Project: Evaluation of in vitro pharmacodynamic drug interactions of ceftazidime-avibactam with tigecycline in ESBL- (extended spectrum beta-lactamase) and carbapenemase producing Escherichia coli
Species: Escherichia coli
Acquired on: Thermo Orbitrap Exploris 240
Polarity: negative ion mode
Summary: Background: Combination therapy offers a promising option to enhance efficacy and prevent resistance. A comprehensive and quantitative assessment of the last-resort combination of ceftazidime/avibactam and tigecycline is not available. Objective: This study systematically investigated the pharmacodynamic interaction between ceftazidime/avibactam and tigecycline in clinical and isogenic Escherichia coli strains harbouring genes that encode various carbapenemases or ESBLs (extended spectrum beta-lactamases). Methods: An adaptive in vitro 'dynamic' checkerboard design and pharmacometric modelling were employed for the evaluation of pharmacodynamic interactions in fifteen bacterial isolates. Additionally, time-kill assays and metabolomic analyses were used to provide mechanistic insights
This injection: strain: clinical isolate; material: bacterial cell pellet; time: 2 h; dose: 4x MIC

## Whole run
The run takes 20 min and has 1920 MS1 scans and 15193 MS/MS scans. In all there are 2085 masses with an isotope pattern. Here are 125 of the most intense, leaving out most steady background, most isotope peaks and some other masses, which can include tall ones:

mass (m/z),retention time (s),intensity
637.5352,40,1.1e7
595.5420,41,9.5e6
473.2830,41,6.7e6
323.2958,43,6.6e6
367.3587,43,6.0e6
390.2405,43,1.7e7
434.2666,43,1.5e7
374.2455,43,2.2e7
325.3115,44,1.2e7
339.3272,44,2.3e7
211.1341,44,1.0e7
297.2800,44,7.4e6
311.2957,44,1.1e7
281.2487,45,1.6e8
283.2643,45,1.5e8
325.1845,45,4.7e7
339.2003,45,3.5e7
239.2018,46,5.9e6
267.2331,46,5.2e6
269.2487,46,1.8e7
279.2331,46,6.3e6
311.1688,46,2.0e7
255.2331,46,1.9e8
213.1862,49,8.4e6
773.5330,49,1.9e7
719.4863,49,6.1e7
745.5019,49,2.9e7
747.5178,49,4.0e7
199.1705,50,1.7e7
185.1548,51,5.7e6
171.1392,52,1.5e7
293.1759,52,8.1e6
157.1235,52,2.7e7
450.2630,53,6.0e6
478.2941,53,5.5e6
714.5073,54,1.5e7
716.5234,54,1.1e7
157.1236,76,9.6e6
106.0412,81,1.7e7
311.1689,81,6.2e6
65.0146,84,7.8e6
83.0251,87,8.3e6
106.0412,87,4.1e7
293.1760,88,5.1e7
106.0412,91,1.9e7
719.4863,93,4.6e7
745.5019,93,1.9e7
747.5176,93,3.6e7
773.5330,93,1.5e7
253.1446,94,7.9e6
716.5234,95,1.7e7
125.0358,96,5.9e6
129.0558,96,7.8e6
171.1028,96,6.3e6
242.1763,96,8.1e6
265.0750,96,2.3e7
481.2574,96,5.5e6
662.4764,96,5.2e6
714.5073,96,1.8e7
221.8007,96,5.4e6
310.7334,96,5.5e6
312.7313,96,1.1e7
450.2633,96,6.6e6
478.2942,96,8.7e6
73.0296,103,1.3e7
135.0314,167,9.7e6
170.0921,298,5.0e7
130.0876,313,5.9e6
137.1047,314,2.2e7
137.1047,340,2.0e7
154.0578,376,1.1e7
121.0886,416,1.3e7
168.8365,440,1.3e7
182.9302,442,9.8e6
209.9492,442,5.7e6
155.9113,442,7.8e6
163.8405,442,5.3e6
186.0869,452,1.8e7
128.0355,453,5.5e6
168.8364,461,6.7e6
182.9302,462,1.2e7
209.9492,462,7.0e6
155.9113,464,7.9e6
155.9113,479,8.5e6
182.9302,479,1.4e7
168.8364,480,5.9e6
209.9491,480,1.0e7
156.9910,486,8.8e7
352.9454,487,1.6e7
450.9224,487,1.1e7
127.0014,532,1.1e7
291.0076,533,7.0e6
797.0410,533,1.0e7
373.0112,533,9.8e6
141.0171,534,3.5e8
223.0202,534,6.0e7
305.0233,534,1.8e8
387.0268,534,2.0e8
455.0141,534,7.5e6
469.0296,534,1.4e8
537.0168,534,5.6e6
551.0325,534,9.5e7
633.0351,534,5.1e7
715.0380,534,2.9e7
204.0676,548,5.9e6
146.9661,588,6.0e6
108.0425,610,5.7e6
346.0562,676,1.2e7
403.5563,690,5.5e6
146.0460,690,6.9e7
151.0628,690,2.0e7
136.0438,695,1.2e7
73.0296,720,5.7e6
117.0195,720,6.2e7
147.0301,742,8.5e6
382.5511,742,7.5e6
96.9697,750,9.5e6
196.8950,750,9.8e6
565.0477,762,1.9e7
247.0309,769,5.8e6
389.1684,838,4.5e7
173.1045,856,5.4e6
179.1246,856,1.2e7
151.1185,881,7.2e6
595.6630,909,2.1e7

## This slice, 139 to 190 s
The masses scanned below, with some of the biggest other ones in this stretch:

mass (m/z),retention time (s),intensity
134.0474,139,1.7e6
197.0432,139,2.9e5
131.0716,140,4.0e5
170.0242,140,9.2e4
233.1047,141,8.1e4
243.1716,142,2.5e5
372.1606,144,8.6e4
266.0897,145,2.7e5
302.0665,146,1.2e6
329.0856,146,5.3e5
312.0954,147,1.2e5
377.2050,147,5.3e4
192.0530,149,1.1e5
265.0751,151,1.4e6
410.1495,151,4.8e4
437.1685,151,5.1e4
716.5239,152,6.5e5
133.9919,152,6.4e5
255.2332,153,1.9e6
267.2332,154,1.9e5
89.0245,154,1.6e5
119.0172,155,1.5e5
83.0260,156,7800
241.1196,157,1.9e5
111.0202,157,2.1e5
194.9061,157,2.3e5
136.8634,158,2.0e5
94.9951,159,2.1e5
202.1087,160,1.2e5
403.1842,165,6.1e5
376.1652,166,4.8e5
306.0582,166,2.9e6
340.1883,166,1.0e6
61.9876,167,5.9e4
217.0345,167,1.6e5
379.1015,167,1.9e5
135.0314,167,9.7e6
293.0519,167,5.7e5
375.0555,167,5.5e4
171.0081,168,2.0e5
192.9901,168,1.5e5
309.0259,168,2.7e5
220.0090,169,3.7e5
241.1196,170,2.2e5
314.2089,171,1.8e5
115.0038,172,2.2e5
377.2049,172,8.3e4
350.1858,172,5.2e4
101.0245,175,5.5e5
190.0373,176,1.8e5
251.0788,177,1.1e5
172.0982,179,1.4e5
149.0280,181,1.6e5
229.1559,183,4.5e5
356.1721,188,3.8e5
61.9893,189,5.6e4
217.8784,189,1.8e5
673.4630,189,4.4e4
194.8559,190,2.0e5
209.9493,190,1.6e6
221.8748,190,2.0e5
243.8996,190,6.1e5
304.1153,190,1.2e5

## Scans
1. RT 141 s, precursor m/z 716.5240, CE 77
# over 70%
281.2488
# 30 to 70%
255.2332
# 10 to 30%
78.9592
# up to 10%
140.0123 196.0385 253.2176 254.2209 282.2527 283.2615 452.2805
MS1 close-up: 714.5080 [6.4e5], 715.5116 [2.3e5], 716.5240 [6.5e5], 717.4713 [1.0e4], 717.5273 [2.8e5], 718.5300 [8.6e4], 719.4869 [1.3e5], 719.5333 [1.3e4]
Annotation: Lipid: PE 16:0_18:1 (C39H76NO8P, [M-H]-).
Assigned peaks: 78.9592: O3P- | 140.0123: C2H7NO4P- | 253.2176: C16H29O2- | 255.2332: C16H31O2- | 281.2488: C18H33O2-

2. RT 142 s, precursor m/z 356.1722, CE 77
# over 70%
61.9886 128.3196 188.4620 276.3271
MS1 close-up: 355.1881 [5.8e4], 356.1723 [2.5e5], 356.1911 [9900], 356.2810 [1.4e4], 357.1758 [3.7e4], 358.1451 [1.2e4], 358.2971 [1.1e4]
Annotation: Ion formula probably C17H26NO7-. A better scan would help confirm this. Much of the strong signal is not assigned to this ion.

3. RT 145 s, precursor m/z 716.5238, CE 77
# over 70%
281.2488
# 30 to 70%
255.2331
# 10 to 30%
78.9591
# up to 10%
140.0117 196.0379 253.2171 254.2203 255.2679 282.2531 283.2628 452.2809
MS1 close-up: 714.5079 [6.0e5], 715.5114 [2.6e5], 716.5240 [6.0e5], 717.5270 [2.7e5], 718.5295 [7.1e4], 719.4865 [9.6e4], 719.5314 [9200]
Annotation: Level 3: PE 16:0_18:1 | C39H76NO8P | [M-H]-. Chain lengths come from the fragments; sn-positions and double-bond positions are open.
Assigned peaks: 78.9591: O3P- | 140.0117: C2H7NO4P- | 253.2171: C16H29O2- | 255.2331: C16H31O2- | 281.2488: C18H33O2-

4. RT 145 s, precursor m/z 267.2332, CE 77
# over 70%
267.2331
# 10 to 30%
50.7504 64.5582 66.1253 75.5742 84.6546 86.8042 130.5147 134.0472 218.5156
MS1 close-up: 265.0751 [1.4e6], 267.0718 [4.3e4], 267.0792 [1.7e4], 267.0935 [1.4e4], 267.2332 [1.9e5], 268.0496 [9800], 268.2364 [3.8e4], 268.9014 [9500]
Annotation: Composition C17H31O2-; not identified further. A better scan would help confirm this.

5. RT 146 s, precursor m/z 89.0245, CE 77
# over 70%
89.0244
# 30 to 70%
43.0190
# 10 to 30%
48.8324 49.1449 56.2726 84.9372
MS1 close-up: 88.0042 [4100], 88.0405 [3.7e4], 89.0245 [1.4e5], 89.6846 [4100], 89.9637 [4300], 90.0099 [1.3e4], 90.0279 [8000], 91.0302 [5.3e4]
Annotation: Composition C3H5O3-; not identified further. A better scan would help confirm this.

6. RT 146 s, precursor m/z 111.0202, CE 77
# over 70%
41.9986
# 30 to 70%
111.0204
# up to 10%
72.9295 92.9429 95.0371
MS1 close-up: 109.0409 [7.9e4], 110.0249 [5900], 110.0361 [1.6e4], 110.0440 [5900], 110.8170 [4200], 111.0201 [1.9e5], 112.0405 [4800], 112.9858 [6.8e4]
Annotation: Composition C4H3N2O2-; not identified further.
Assigned peaks: 41.9986: CNO- (C3H3NO lost) | 111.0204: precursor

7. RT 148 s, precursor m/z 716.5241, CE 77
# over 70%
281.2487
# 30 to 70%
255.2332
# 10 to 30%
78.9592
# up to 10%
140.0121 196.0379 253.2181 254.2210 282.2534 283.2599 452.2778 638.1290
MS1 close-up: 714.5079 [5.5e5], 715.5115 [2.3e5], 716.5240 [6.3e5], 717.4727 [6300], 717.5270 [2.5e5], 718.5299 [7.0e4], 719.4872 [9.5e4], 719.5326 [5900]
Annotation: The fragments point to phosphatidylethanolamine: PE 16:0_18:1, C39H76NO8P, [M-H]-.
Assigned peaks: 78.9592: O3P- | 140.0121: C2H7NO4P- | 253.2181: C16H29O2- | 255.2332: C16H31O2- | 281.2487: C18H33O2-

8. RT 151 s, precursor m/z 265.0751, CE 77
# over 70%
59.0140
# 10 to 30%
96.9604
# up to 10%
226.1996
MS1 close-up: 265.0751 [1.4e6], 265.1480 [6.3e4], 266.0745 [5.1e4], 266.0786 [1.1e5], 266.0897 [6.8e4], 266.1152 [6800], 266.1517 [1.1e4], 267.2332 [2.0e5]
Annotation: Likely formula C10H18O6S ([M-H]-, ion C10H17O6S-).
Assigned peaks: 59.0140: C2H3O2- | 96.9604: HO4S- (C10H16O2 lost)

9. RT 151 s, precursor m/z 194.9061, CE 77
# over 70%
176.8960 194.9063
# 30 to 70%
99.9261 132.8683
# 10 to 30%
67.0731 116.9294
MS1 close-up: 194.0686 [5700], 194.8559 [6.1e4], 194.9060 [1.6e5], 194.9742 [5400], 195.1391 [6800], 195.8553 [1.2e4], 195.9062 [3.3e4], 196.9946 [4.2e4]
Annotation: Reads as inorganic or metal-containing ion. A better scan would help confirm this.

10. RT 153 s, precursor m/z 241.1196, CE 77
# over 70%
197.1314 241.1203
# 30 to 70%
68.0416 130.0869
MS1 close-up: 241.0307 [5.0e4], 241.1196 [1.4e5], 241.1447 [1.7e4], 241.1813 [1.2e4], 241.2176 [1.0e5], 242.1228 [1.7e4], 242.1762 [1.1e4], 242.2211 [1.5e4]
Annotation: Ion formula probably C11H17N2O4-. The spectrum may be mixed.

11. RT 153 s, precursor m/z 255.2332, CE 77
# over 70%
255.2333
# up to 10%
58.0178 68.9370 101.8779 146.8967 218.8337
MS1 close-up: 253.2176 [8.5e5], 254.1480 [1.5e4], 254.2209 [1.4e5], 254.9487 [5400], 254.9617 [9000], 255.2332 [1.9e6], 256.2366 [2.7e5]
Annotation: Composition C16H31O2-; not identified further. Possibly formed in the source.

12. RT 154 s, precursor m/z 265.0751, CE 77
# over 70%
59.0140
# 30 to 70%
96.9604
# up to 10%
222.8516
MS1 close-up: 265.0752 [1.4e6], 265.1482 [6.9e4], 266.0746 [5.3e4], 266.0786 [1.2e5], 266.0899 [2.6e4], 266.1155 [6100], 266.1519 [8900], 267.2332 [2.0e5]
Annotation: Ion formula probably C10H17O6S-.
Assigned peaks: 59.0140: C2H3O2- | 96.9604: HO4S- (C10H16O2 lost)

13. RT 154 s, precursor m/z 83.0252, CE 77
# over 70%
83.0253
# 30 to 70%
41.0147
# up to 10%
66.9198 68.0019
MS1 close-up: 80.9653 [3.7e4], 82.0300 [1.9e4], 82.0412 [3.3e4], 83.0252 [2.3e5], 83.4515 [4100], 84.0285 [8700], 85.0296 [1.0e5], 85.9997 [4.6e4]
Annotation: Likely formula C3H4N2O ([M-H]-, ion C3H3N2O-).
Assigned peaks: 68.0019: C2N2O-• | 83.0253: precursor
Chance of each structure for C3H4N2O [M-H]-: 1,3-Dihydroimidazol-2-one, O=c1[nH]cc[nH]1 (0.28) | Cyanoacetamide, N#CCC(N)=O (0.03) | not listed (0.69)

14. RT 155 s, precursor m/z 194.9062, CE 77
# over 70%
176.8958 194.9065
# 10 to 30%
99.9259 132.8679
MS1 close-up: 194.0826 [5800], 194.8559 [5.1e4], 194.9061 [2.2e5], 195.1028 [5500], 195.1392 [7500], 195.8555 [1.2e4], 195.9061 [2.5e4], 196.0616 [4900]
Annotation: Reads as inorganic or metal-containing ion. A better scan would help confirm this.

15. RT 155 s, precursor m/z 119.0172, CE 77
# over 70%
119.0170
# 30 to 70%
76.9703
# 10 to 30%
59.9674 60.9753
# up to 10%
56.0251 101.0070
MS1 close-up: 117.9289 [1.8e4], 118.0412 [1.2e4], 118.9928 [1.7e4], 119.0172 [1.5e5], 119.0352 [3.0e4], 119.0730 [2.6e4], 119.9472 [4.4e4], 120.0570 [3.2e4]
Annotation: Ion formula probably C4H7O2S-. Class: Sulfonyls.
Assigned peaks: 60.9753: CHOS- (C3H6O lost) | 76.9703: CHO2S- (C3H6 lost) | 101.0070: C4H5OS- (H2O lost) | 119.0170: precursor

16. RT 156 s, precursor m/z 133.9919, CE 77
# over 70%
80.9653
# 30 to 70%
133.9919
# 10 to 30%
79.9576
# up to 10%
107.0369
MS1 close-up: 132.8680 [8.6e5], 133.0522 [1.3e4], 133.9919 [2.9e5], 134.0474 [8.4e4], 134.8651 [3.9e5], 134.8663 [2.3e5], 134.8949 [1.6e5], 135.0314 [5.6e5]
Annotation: [M-H]- of C3H5NO3S, probably 2-cyanoethanesulfonic acid, N#CCCS(=O)(=O)O. Class: Organic sulfonic acids and derivatives.
Assigned peaks: 80.9653: HO3S- (C3H3N lost) | 133.9919: precursor
Chance of each structure for C3H5NO3S [M-H]-: 2-cyanoethanesulfonic acid, N#CCCS(=O)(=O)O (0.78) | not listed (0.22)

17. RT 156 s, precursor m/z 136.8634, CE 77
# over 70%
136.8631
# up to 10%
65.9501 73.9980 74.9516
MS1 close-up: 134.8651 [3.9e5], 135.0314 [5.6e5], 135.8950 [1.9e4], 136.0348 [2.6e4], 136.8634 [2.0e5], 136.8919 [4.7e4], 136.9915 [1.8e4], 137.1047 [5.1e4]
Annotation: Reads as inorganic or metal-containing ion. A better scan would help confirm this.

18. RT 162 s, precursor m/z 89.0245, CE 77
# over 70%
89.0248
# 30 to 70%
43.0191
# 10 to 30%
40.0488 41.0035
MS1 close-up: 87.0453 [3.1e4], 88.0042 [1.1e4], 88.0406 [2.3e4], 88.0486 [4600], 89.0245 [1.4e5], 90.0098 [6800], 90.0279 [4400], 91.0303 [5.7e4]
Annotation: Composition C3H5O3-; not identified further.
Assigned peaks: 41.0035: C2HO- (CH4O2 lost) | 43.0191: C2H3O- (CH2O2 lost) | 89.0248: precursor

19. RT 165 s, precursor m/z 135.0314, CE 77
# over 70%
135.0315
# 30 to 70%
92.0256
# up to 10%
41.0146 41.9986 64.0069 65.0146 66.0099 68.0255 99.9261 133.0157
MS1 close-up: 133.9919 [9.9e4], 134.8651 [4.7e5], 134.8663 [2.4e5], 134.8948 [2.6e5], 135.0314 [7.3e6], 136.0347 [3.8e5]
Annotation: Composition C5H3N4O-; not identified further. Class: Imidazopyrimidines.
Assigned peaks: 65.0146: C3HN2- (C2H2N2O lost) | 92.0256: C4H2N3- (HNCO lost) | 135.0315: precursor

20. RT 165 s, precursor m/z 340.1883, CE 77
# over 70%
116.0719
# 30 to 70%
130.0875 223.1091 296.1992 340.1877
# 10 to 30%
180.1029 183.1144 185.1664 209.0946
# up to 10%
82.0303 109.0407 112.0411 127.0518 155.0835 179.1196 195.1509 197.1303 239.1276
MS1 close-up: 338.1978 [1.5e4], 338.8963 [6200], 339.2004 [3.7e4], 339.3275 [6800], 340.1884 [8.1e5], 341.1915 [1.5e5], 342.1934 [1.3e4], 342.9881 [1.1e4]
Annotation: Composition C16H26N3O5-; not identified further.
Assigned peaks: 82.0303: C4H4NO- | 109.0407: C5H5N2O- | 112.0411: C5H6NO2- | 116.0719: C5H10NO2- | 127.0518: C5H7N2O2- | 130.0875: C6H12NO2- | 179.1196: C10H15N2O- (C6H11NO4 lost) | 180.1029: C10H14NO2- (C6H12N2O3 lost) | 183.1144: C9H15N2O2- (C7H11NO3 lost) | 185.1664: C10H21N2O- (C6H5NO4 lost) | 195.1509: C11H19N2O- (C5H7NO4 lost) | 197.1303: C10H17N2O2- (C6H9NO3 lost) | 223.1091: C11H15N2O3- (C5H11NO2 lost) | 296.1992: C15H26N3O3- (CO2 lost) | 340.1877: precursor

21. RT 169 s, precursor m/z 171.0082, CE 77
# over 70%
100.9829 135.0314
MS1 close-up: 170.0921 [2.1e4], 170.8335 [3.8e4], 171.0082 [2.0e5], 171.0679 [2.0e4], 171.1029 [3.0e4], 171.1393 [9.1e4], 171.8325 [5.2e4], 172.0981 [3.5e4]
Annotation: Appears at about the same time as scan 19, and together they fit one molecule, C5H4N4O, as [M-H]- there and [M+Cl]- here. So this ion is probably C5H4ClN4O-.
Assigned peaks: 135.0314: C5H3N4O- (HCl lost)

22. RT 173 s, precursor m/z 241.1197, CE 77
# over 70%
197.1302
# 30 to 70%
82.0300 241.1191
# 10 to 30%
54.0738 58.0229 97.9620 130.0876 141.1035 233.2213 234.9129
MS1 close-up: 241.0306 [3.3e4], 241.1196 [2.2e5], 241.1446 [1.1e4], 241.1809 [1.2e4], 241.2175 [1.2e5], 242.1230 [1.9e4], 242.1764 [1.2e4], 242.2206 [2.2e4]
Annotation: Likely formula C11H18N2O4 ([M-H]-, ion C11H17N2O4-). Class: Carboxylic acids and derivatives.
Assigned peaks: 82.0300: C4H4NO- (C7H13NO3 lost) | 130.0876: C6H12NO2- (C5H5NO2 lost) | 141.1035: C7H13N2O- (C4H4O3 lost) | 197.1302: C10H17N2O2- (CO2 lost) | 241.1191: precursor
Chance of each structure for C11H18N2O4 [M-H]-: Pyroglutamylleucine, CC(C)CC(NC(=O)C1CCC(=O)N1)C(=O)O (0.32) | PyroglutamylIsoleucine, CCC(C)C(NC(=O)C1CCC(=O)N1)C(=O)O (0.08) | not listed (0.60)

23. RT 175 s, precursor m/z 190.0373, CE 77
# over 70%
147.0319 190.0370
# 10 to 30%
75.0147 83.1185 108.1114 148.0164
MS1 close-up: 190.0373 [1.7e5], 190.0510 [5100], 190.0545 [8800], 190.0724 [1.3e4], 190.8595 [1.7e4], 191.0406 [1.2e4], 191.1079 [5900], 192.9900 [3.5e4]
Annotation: Likely formula C7H5N5O2 ([M-H]-, ion C7H4N5O2-).
Chance of each structure for C7H5N5O2 [M-H]-: 2-amino-4-oxo-1H-pteridine-6-carbaldehyde, Nc1nc(=O)c2nc(C=O)cnc2[nH]1 (0.48) | not listed (0.52)

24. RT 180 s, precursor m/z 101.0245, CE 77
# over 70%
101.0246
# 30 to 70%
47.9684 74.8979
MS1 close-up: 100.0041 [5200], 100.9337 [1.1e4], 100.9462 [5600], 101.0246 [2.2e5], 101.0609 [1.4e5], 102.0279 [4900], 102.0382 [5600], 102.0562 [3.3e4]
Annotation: Composition C4H5O3-; not identified further. A better scan would help confirm this.

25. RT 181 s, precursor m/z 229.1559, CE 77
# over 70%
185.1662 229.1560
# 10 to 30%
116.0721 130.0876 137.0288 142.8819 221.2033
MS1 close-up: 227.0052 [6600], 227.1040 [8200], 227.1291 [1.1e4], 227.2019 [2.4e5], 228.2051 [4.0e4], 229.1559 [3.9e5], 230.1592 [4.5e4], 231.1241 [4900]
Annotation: Likely formula C11H22N2O3 ([M-H]-, ion C11H21N2O3-). Class: Carboxylic acids and derivatives.
Assigned peaks: 116.0721: C5H10NO2- (C6H11NO lost) | 130.0876: C6H12NO2- (C5H9NO lost) | 185.1662: C10H21N2O- (CO2 lost) | 229.1560: precursor
Chance of each structure for C11H22N2O3 [M-H]-: Valylleucine, CC(C)CC(NC(=O)C(N)C(C)C)C(=O)O (0.24) | ValylIsoleucine, CCC(C)C(NC(=O)C(N)C(C)C)C(=O)O (0.15) | Leucylvaline, CC(C)CC(N)C(=O)NC(C(=O)O)C(C)C (0.03) | not listed (0.58)

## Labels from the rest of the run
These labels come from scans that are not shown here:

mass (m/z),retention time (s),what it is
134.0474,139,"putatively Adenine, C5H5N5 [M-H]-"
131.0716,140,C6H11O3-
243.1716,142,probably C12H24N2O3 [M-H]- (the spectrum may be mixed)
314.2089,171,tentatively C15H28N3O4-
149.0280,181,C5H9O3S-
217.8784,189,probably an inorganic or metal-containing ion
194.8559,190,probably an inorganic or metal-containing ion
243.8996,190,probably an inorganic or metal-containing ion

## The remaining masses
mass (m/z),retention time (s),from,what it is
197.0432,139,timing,probably [M+NO3]- of the molecule that gives 134.0474 (putatively Adenine)
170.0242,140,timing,probably [M+Cl]- of the molecule that gives 134.0474 (putatively Adenine)
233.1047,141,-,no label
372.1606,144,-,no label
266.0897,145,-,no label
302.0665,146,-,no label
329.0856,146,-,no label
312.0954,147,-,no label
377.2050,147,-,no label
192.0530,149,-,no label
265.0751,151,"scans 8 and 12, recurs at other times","probably C10H18O6S [M-H]- (perhaps background, or a peak's tail)"
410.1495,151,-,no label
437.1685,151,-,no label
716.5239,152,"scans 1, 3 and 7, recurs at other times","PE 16:0_18:1, C39H76NO8P [M-H]- (perhaps background, or a peak's tail)"
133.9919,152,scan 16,"likely 2-cyanoethanesulfonic acid, C3H5NO3S [M-H]-"
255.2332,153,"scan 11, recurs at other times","probably C16H31O2- (perhaps background, or a peak's tail)"
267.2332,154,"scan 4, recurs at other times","probably C17H31O2- (perhaps background, or a peak's tail)"
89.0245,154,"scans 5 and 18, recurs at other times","probably C3H5O3- (perhaps background, or a peak's tail)"
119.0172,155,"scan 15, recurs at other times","tentatively C4H7O2S- (perhaps background, or a peak's tail)"
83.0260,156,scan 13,probably C3H4N2O [M-H]-
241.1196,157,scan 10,tentatively C11H17N2O4- (the spectrum may be mixed)
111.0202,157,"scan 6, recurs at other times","C4H3N2O2- (perhaps background, or a peak's tail)"
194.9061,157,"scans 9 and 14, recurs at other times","probably an inorganic or metal-containing ion (perhaps background, or a peak's tail)"
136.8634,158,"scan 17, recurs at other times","probably an inorganic or metal-containing ion (perhaps background, or a peak's tail)"
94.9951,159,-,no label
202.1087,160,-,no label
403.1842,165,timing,probably [M+NO3]- of the molecule that gives 340.1883 (C16H27N3O5)
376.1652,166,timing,probably [M+Cl]- of the molecule that gives 340.1883 (C16H27N3O5)
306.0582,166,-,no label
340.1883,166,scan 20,"C16H26N3O5-, which with 376.1652 and 403.1842 fits [M-H]- of C16H27N3O5"
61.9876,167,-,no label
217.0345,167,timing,probably [M-H+CH3COONa]- of the molecule that gives 171.0081 (C5H4N4O)
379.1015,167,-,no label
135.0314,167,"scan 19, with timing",probably [M-H]- of the molecule that gives 171.0081 (C5H4N4O)
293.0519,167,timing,probably [2M+Na-2H]- of the molecule that gives 171.0081 (C5H4N4O)
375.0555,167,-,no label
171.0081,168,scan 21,probably C5H4N4O [M+Cl]-
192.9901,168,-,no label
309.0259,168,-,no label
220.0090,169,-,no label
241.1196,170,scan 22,probably C11H18N2O4 [M-H]-
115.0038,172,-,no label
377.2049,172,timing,probably [M+NO3]- of the molecule that gives 314.2089 (tentatively C15H29N3O4)
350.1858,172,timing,probably [M+Cl]- of the molecule that gives 314.2089 (tentatively C15H29N3O4)
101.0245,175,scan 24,probably C4H5O3-
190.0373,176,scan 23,probably C7H5N5O2 [M-H]-
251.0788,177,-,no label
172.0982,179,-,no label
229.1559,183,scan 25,probably C11H22N2O3 [M-H]-
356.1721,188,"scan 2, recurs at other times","tentatively C17H26NO7- (the spectrum may be mixed) (perhaps background, or a peak's tail)"
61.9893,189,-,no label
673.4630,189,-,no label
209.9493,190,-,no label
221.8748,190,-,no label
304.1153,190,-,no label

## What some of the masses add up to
- At 139 s, 3 masses probably come from one molecule, putatively Adenine (C5H5N5): 134.0474 [M-H]-, 170.0242 [M+Cl]- and 197.0432 [M+NO3]-.
- At 166 s, 3 masses probably come from one molecule, C16H27N3O5: 340.1883 [M-H]-, 376.1652 [M+Cl]- and 403.1842 [M+NO3]-.
- At 168 s, 4 masses probably come from one molecule, C5H4N4O: 171.0081 [M+Cl]-, 135.0314 [M-H]-, 217.0345 [M-H+CH3COONa]- and 293.0519 [2M+Na-2H]-.
- At 171 s, 3 masses probably come from one molecule, C15H29N3O4: 314.2089 [M-H]-, 350.1858 [M+Cl]- and 377.2049 [M+NO3]-.